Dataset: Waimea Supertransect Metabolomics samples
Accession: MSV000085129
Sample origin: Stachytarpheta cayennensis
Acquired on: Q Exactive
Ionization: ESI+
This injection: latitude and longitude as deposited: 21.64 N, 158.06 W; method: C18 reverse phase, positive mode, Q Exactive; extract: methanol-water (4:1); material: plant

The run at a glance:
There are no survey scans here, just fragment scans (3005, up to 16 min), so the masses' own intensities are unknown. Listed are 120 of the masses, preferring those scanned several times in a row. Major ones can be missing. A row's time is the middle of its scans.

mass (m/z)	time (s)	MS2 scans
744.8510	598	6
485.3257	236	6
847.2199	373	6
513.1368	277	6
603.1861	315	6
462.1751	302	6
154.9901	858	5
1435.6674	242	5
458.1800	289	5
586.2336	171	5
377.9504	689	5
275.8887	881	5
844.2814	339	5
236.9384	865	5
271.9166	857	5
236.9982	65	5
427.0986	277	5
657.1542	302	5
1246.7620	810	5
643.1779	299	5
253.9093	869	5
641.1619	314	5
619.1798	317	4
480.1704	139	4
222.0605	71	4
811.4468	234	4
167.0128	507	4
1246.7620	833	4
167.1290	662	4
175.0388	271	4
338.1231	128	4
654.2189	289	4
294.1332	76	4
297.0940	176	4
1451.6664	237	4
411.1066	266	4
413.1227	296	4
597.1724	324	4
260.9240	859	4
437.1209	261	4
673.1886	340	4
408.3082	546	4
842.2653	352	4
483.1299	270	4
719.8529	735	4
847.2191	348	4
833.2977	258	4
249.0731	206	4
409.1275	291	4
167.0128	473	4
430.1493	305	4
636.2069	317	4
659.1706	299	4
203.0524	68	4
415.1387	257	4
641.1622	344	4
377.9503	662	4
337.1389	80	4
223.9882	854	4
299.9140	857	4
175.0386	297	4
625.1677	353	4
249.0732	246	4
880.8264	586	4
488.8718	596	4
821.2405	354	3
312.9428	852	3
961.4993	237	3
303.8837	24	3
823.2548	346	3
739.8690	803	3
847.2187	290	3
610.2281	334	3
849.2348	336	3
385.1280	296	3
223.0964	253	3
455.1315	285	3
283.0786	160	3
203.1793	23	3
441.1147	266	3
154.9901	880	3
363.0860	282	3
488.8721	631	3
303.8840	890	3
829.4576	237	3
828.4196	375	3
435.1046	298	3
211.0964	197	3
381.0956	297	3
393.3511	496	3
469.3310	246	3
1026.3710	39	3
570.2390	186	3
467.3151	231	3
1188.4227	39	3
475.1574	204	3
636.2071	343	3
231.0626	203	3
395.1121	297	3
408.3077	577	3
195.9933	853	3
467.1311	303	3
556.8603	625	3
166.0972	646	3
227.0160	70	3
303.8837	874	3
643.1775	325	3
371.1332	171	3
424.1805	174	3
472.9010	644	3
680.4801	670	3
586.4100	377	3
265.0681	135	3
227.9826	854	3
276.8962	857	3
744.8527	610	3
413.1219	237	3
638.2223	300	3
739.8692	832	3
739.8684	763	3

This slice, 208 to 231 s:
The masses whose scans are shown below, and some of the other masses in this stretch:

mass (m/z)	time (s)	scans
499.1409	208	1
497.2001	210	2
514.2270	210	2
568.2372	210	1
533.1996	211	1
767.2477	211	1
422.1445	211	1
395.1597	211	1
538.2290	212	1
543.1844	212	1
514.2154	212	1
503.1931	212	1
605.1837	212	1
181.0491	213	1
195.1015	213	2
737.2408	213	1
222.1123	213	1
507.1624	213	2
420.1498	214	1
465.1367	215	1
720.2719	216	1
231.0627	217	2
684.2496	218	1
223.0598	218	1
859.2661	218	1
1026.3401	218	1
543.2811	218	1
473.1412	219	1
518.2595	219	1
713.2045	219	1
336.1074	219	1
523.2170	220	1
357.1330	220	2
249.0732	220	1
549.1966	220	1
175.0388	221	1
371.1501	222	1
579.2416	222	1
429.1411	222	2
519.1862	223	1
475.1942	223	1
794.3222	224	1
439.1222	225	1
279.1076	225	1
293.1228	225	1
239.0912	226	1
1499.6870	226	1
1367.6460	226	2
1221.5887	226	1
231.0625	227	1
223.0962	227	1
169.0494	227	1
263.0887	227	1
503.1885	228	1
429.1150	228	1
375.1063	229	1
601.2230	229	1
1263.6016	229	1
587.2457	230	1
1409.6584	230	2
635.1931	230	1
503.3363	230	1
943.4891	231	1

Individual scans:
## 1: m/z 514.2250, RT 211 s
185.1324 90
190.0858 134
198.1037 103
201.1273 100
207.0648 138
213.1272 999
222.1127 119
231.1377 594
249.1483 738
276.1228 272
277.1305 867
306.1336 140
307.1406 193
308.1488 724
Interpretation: Tentative composition C22H37NNaO11+. Another ion of the same compound would help confirm this. (p = 0.84).
Peak formulas, by exact mass: 308.1488: C16H22NO5+ | 307.1406: C14H22NNaO5+• | 277.1305: C15H19NO4+• | 276.1228: C15H18NO4+ | 249.1483: C15H21O3+ | 231.1377: C15H19O2+ | 222.1127: C12H16NO3+ | 213.1272: C15H17O+ | 207.0648: C11H11O4+ | 201.1273: C14H17O+ | 198.1037: C14H14O+• | 190.0858: C11H12NO2+ | 185.1324: C14H17+

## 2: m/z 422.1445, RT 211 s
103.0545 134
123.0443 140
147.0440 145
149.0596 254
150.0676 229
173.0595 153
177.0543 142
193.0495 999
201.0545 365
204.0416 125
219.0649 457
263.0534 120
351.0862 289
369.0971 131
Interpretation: Ion formula C20H24NO9+; adduct and structure open. (p = 0.99).
Peak formulas, by exact mass: 369.0971: C20H17O7+ (2 H2O + NH3 lost) | 351.0862: C20H15O6+ | 219.0649: C12H11O4+ | 204.0416: C11H8O4+• | 201.0545: C12H9O3+ | 193.0495: C10H9O4+ | 177.0543: C10H9O3+ | 173.0595: C11H9O2+ | 150.0676: C9H10O2+• | 149.0596: C9H9O2+ | 147.0440: C9H7O2+ | 123.0443: C7H7O2+ | 103.0545: C8H7+

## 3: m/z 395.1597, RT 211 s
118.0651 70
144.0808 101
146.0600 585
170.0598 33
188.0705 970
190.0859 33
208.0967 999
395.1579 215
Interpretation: Likely formula C22H22N2O5 ([M+H]+, ion C22H23N2O5+). (p = 0.86).
Peak formulas, by exact mass: 395.1579: C22H23N2O5+ precursor | 208.0967: C11H14NO3+ | 188.0705: C11H10NO2+ | 146.0600: C9H8NO+ | 144.0808: C10H10N+ | 118.0651: C8H8N+

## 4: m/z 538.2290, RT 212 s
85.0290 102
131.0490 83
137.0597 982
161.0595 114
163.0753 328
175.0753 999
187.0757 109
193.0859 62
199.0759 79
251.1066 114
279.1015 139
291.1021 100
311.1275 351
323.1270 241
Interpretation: Tentatively COc1cc(C2Oc3c(OC)cc(C=CCO)cc3C2COC2OC(CO)C(O)C(O)C2O)ccc1O or a related isomer (C26H32O11, [M+NH4]+). (p = 0.52). Class: 2-arylbenzofuran flavonoids.
Peak formulas, by exact mass: 311.1275: C19H19O4+ | 291.1021: C19H15O3+ | 279.1015: C18H15O3+ | 251.1066: C17H15O2+ | 199.0759: C13H11O2+ | 193.0859: C11H13O3+ | 187.0757: C12H11O2+ | 175.0753: C11H11O2+ | 163.0753: C10H11O2+ | 161.0595: C10H9O2+ | 137.0597: C8H9O2+ | 131.0490: C9H7O+ | 85.0290: C4H5O2+

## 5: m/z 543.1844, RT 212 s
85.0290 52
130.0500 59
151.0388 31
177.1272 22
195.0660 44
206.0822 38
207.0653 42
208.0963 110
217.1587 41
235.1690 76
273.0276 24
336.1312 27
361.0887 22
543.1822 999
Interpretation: Elutes with scan 4, and together they fit one molecule, C26H32O11, as [M+NH4]+ there and [M+Na]+ here. That would make the ion C26H32NaO11+.
Peak formulas, by exact mass: 543.1822: C26H32NaO11+ precursor | 361.0887: C16H18NaO8+ | 235.1690: C15H23O2+ | 217.1587: C15H21O+ | 207.0653: C11H11O4+ | 195.0660: C10H11O4+ | 177.1272: C12H17O+ | 151.0388: C8H7O3+ | 85.0290: C4H5O2+

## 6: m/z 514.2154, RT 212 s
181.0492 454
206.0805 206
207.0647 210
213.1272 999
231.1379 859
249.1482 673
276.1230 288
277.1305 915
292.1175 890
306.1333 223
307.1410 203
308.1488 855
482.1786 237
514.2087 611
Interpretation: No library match. No formula scored well.

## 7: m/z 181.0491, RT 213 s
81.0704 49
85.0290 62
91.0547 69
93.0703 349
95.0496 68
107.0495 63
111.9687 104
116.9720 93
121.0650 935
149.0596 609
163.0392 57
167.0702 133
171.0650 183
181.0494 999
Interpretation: Tentative composition C9H9O4+. This scan alone may not settle the call. (p = 0.88).
Peak formulas, by exact mass: 181.0494: C9H9O4+ precursor | 163.0392: C9H7O3+ (H2O lost) | 107.0495: C7H7O+ (C2H2O3 lost) | 95.0496: C6H7O+ (C3H2O3 lost) | 93.0703: C7H9+ (C2O4 lost) | 91.0547: C7H7+ (C2H2O4 lost) | 85.0290: C4H5O2+ (C5H4O2 lost) | 81.0704: C6H9+ (C3O4 lost)

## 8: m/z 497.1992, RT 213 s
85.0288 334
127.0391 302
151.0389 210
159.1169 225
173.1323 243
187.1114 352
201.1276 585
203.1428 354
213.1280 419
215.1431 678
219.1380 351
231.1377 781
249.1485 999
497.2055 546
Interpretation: Likely formula C24H32O11 ([M+H]+, ion C24H33O11+). (p = 0.73).
Peak formulas, by exact mass: 497.2055: C24H33O11+ precursor | 249.1485: C15H21O3+ | 231.1377: C15H19O2+ | 219.1380: C14H19O2+ | 215.1431: C15H19O+ | 213.1280: C15H17O+ | 203.1428: C14H19O+ | 201.1276: C14H17O+ | 187.1114: C13H15O+ | 173.1323: C13H17+ | 159.1169: C12H15+ | 151.0389: C8H7O3+ | 127.0391: C6H7O3+ | 85.0288: C4H5O2+

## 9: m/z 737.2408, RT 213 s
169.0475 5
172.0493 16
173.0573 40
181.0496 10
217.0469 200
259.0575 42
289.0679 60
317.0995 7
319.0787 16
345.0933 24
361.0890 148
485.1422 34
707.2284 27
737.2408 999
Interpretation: Likely formula C36H42O15 ([M+Na]+, ion C36H42NaO15+). (p = 0.77).
Peak formulas, by exact mass: 737.2408: C36H42NaO15+ precursor | 485.1422: C23H26NaO10+ | 361.0890: C16H18NaO8+ | 319.0787: C14H16NaO7+ | 289.0679: C13H14NaO6+ | 259.0575: C12H12NaO5+ | 217.0469: C10H10NaO4+ | 181.0496: C9H9O4+ | 173.0573: C9H10NaO2+

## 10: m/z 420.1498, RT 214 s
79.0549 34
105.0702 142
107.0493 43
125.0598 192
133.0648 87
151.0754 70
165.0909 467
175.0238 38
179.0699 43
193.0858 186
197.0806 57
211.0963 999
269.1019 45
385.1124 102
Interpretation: Tentative composition C17H26NO11+. (p = 0.86).
Peak formulas, by exact mass: 385.1124: C17H21O10+ (H2O + NH3 lost) | 269.1019: C13H17O6+ | 211.0963: C11H15O4+ | 197.0806: C10H13O4+ | 193.0858: C11H13O3+ | 179.0699: C10H11O3+ | 165.0909: C10H13O2+ | 151.0754: C9H11O2+ | 133.0648: C9H9O+ | 125.0598: C7H9O2+ | 107.0493: C7H7O+ | 105.0702: C8H9+

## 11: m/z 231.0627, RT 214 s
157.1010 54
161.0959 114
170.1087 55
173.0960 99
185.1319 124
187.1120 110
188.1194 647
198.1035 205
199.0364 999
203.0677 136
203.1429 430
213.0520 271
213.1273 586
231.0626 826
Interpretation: Likely formula C11H12O4 ([M+Na]+, ion C11H12NaO4+).

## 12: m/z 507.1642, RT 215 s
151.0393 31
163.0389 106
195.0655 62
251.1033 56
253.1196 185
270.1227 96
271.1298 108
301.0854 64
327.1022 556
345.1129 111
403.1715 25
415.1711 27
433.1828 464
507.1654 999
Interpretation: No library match. Formula candidates: C20H31N2O11S+, score 0.39. Mass differences fit C6H10O5 to 345.1129, C6H12O6 to 327.1022.

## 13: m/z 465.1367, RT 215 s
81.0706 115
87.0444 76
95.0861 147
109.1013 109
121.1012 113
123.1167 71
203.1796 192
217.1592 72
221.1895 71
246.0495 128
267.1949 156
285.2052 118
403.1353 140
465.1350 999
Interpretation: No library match. No formula scored well. By mass alone: 123.1167 C9H15+, 121.1012 C9H13+, 109.1013 C8H13+, 95.0861 C7H11+, 87.0444 C4H7O2+, 81.0706 C6H9+.

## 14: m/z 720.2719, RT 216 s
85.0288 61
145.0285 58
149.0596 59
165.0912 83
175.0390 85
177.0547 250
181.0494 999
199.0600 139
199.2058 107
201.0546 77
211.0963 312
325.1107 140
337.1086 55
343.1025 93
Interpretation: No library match. Formula candidates: C31H46NO18+, score 0.58. Top candidate: [M+NH4]+ of C31H42O18. Assuming C31H46NO18+: assigned product ions: 343.1025 C15H19O9+, 337.1086 C20H17O5+, 211.0963 C11H15O4+, 201.0546 C12H9O3+, 199.2058 C13H27O+, 199.0600 C9H11O5+, 181.0494 C9H9O4+, 177.0547 C10H9O3+, 175.0390 C10H7O3+, 165.0912 C10H13O2+, 149.0596 C9H9O2+, 145.0285 C9H5O2+, 85.0288 C4H5O2+.

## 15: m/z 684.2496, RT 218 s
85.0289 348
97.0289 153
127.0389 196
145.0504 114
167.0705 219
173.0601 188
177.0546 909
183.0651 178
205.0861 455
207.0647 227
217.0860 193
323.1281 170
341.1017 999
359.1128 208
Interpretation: Likely formula C31H38O16 ([M+NH4]+, ion C31H42NO16+). (p = 0.76).
Peak formulas, by exact mass: 359.1128: C19H19O7+ | 341.1017: C19H17O6+ | 323.1281: C20H19O4+ | 217.0860: C13H13O3+ | 207.0647: C11H11O4+ | 205.0861: C12H13O3+ | 183.0651: C9H11O4+ | 177.0546: C10H9O3+ | 173.0601: C11H9O2+ | 167.0705: C9H11O3+ | 145.0504: C6H9O4+ | 127.0389: C6H7O3+ | 97.0289: C5H5O2+ | 85.0289: C4H5O2+

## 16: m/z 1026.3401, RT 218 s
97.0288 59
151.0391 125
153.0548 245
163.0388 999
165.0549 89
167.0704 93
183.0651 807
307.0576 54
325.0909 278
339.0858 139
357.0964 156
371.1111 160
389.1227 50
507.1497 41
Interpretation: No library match. No formula scored well. By mass alone: 153.0548 C8H9O3+, 97.0288 C5H5O2+.

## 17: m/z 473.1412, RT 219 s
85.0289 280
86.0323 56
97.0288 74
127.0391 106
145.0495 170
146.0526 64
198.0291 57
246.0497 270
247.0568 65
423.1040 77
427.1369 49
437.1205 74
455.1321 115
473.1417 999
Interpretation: Tentative composition C22H26NaO10+. (p = 0.70).
Peak formulas, by exact mass: 473.1417: C22H26NaO10+ precursor | 455.1321: C22H24NaO9+ (H2O lost) | 427.1369: C21H24NaO8+ (CH2O2 lost) | 246.0497: C11H11NaO5+• | 198.0291: C10H7NaO3+• | 145.0495: C6H9O4+ | 127.0391: C6H7O3+ | 97.0288: C5H5O2+ | 85.0289: C4H5O2+

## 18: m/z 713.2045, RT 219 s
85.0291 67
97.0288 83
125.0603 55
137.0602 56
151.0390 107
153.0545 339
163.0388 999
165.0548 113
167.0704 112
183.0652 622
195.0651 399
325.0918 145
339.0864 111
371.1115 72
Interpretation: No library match. Formula candidates: C28H42O19P+, score 0.53; C33H38NaO16+, score 0.36. Top candidate: [M+H]+ of C28H41O19P. Assuming C28H42O19P+: assigned product ions: 371.1115 C13H24O10P+, 339.0864 C19H15O6+, 325.0918 C15H17O8+, 195.0651 C10H11O4+, 183.0652 C9H11O4+, 167.0704 C9H11O3+, 165.0548 C9H9O3+, 163.0388 C9H7O3+, 153.0545 C8H9O3+, 151.0390 C8H7O3+, 137.0602 C8H9O2+, 125.0603 C7H9O2+, 97.0288 C5H5O2+, 85.0291 C4H5O2+.

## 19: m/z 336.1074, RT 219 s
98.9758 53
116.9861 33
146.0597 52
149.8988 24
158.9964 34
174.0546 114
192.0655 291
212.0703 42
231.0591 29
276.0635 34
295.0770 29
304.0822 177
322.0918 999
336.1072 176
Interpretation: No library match. Formula candidates: C16H18NO7+, score 0.94. Assuming C16H18NO7+: assigned product ions: 322.0918 C15H16NO7+, 304.0822 C15H14NO6+, 212.0703 C13H10NO2+, 192.0655 C10H10NO3+, 174.0546 C10H8NO2+, 146.0597 C9H8NO+. Mass differences fit CH4O to 304.0822, C6H10O5 to 174.0546.

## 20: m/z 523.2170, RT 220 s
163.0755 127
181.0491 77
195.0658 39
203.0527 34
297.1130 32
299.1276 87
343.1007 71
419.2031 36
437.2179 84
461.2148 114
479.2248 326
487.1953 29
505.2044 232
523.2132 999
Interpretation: Tentative composition C24H36NaO11+. (p = 0.70).
Peak formulas, by exact mass: 523.2132: C24H36NaO11+ precursor | 505.2044: C24H34NaO10+ (H2O lost) | 479.2248: C23H36NaO9+ (CO2 lost) | 461.2148: C23H34NaO8+ (CH2O3 lost) | 437.2179: C23H33O8+ (CH3NaO3 lost) | 343.1007: C13H20NaO9+ | 203.0527: C6H12NaO6+ | 195.0658: C10H11O4+ | 181.0491: C9H9O4+ | 163.0755: C10H11O2+

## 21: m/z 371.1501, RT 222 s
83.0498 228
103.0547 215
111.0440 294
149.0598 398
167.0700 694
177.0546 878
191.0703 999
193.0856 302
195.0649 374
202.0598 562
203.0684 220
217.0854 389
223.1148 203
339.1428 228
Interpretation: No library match. No formula scored well. By mass alone: 111.0440 C6H7O2+, 103.0547 C8H7+, 83.0498 C5H7O+.

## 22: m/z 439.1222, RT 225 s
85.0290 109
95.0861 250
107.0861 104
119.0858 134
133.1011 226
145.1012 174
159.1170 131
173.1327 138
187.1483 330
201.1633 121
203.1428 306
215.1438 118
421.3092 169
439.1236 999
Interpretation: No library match. Formula candidates: C20H23O11+, score 0.32. By mass alone: 173.1327 C13H17+, 159.1170 C12H15+, 145.1012 C11H13+, 133.1011 C10H13+, 119.0858 C9H11+, 107.0861 C8H11+, 95.0861 C7H11+, 85.0290 C4H5O2+.

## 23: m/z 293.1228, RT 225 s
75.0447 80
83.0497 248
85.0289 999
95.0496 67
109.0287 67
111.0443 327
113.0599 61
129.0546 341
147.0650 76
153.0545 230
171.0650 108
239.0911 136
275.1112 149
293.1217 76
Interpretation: Ion formula C12H21O8+; adduct and structure open. (p = 1.00).
Peak formulas, by exact mass: 293.1217: C12H21O8+ precursor | 239.0911: C12H15O5+ (3 H2O lost) | 171.0650: C8H11O4+ | 153.0545: C8H9O3+ | 147.0650: C6H11O4+ | 129.0546: C6H9O3+ | 113.0599: C6H9O2+ | 111.0443: C6H7O2+ | 109.0287: C6H5O2+ | 95.0496: C6H7O+ | 85.0289: C4H5O2+ | 83.0497: C5H7O+ | 75.0447: C3H7O2+

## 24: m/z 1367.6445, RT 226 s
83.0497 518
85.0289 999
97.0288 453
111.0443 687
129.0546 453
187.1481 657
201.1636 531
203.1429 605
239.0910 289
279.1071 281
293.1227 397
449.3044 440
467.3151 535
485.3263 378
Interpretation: Tentative composition C64H103O31+. (p = 0.86).
Peak formulas, by exact mass: 485.3263: C30H45O5+ | 467.3151: C30H43O4+ | 449.3044: C30H41O3+ | 293.1227: C12H21O8+ | 279.1071: C11H19O8+ | 239.0910: C12H15O5+ | 203.1429: C14H19O+ | 201.1636: C15H21+ | 187.1481: C14H19+ | 129.0546: C6H9O3+ | 111.0443: C6H7O2+ | 97.0288: C5H5O2+ | 85.0289: C4H5O2+ | 83.0497: C5H7O+

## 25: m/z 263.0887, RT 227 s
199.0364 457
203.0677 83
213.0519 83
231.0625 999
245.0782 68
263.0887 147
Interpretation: Tentative composition C12H16NaO5+. May be an in-source fragment. (p = 0.87).
Peak formulas, by exact mass: 263.0887: C12H16NaO5+ precursor | 245.0782: C12H14NaO4+ (H2O lost) | 231.0625: C11H12NaO4+ (CH4O lost) | 203.0677: C10H12NaO3+ (C2H4O2 lost)

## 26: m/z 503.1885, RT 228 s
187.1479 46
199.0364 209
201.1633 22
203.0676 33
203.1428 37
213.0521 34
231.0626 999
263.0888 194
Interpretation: Tentative composition C24H32NaO10+. (p = 0.80).
Peak formulas, by exact mass: 263.0888: C12H16NaO5+ | 231.0626: C11H12NaO4+ | 199.0364: C10H8NaO3+ | 187.1479: C14H19+

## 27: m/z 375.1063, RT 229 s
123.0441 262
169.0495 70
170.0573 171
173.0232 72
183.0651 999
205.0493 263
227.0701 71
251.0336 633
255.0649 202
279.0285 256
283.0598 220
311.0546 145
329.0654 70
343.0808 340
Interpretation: Likely formula C19H18O8 ([M+H]+, ion C19H19O8+). (p = 0.77).
Peak formulas, by exact mass: 343.0808: C18H15O7+ (CH4O lost) | 329.0654: C17H13O7+ (C2H6O lost) | 311.0546: C17H11O6+ | 283.0598: C16H11O5+ (C3H8O3 lost) | 255.0649: C15H11O4+ | 227.0701: C14H11O3+ | 205.0493: C11H9O4+ | 183.0651: C9H11O4+ | 170.0573: C8H10O4+• | 169.0495: C8H9O4+ | 123.0441: C7H7O2+

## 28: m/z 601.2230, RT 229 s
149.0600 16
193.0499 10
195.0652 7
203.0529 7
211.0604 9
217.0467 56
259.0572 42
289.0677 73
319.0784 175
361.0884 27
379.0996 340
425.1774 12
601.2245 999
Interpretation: Likely formula C29H38O12 ([M+Na]+, ion C29H38NaO12+). (p = 0.99).
Peak formulas, by exact mass: 601.2245: C29H38NaO12+ precursor | 379.0996: C16H20NaO9+ | 319.0784: C14H16NaO7+ | 289.0677: C13H14NaO6+ | 217.0467: C10H10NaO4+ | 149.0600: C9H9O2+

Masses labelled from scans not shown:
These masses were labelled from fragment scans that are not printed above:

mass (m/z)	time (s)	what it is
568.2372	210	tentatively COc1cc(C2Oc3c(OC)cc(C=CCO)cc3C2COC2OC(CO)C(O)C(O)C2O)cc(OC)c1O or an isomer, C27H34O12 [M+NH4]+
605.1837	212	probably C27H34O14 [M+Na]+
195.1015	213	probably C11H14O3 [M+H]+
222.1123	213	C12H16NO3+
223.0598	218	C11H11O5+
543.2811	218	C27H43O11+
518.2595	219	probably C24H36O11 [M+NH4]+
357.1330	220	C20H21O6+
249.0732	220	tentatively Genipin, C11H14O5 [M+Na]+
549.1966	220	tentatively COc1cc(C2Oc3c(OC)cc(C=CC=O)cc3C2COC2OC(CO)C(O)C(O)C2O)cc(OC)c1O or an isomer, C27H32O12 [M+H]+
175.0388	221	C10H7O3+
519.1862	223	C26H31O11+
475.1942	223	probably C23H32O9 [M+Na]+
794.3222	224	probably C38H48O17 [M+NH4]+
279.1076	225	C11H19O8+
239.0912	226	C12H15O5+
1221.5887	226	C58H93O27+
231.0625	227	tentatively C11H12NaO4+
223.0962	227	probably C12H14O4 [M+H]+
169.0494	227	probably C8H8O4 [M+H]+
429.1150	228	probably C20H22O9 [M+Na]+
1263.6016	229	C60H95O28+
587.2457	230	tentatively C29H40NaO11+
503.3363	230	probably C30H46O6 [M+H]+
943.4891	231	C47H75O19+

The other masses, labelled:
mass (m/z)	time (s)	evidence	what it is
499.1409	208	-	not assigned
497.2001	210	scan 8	probably C24H32O11 [M+H]+
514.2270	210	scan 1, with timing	tentatively C22H37NNaO11+, though it may just be [M+NH4]+ of the molecule that gives 497.2001 (C24H32O11)
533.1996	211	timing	probably [M+H-H2O]+ of the molecule that gives 568.2372 (C27H34O12)
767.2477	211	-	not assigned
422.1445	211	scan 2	C20H24NO9+
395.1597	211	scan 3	probably C22H22N2O5 [M+H]+
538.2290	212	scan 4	tentatively COc1cc(C2Oc3c(OC)cc(C=CCO)cc3C2COC2OC(CO)C(O)C(O)C2O)ccc1O or an isomer, C26H32O11 [M+NH4]+
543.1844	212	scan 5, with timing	probably [M+Na]+ of the molecule that gives 538.2290 (C26H32O11)
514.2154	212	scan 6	not assigned
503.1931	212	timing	probably [M+H-H2O]+ of the molecule that gives 538.2290 (C26H32O11)
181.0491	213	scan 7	tentatively C9H9O4+
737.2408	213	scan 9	probably C36H42O15 [M+Na]+
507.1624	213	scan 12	not assigned
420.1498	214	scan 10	tentatively C17H26NO11+
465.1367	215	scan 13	not assigned
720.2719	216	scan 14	not assigned
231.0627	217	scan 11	probably C11H12O4 [M+Na]+
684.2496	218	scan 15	probably C31H38O16 [M+NH4]+
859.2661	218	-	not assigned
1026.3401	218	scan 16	not assigned
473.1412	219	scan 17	tentatively C22H26NaO10+
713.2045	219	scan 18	not assigned
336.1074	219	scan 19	not assigned
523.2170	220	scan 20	tentatively C24H36NaO11+
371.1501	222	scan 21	not assigned
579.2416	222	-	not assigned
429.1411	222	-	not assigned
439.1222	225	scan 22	not assigned
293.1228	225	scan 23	C12H21O8+
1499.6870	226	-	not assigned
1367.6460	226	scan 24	tentatively C64H103O31+
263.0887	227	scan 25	tentatively C12H16NaO5+
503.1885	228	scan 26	tentatively C24H32NaO10+
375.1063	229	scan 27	probably C19H18O8 [M+H]+
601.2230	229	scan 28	probably C29H38O12 [M+Na]+
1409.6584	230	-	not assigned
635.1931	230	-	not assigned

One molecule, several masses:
- At 210 s, 2 masses probably come from one molecule, tentatively COc1cc(C2Oc3c(OC)cc(C=CCO)cc3C2COC2OC(CO)C(O)C(O)C2O)cc(OC)c1O or an isomer (C27H34O12): 568.2372 [M+NH4]+ and 533.1996 [M+H-H2O]+.
- At 212 s, 3 masses probably come from one molecule, tentatively COc1cc(C2Oc3c(OC)cc(C=CCO)cc3C2COC2OC(CO)C(O)C(O)C2O)ccc1O or an isomer (C26H32O11): 538.2290 [M+NH4]+, 543.1844 [M+Na]+ and 503.1931 [M+H-H2O]+.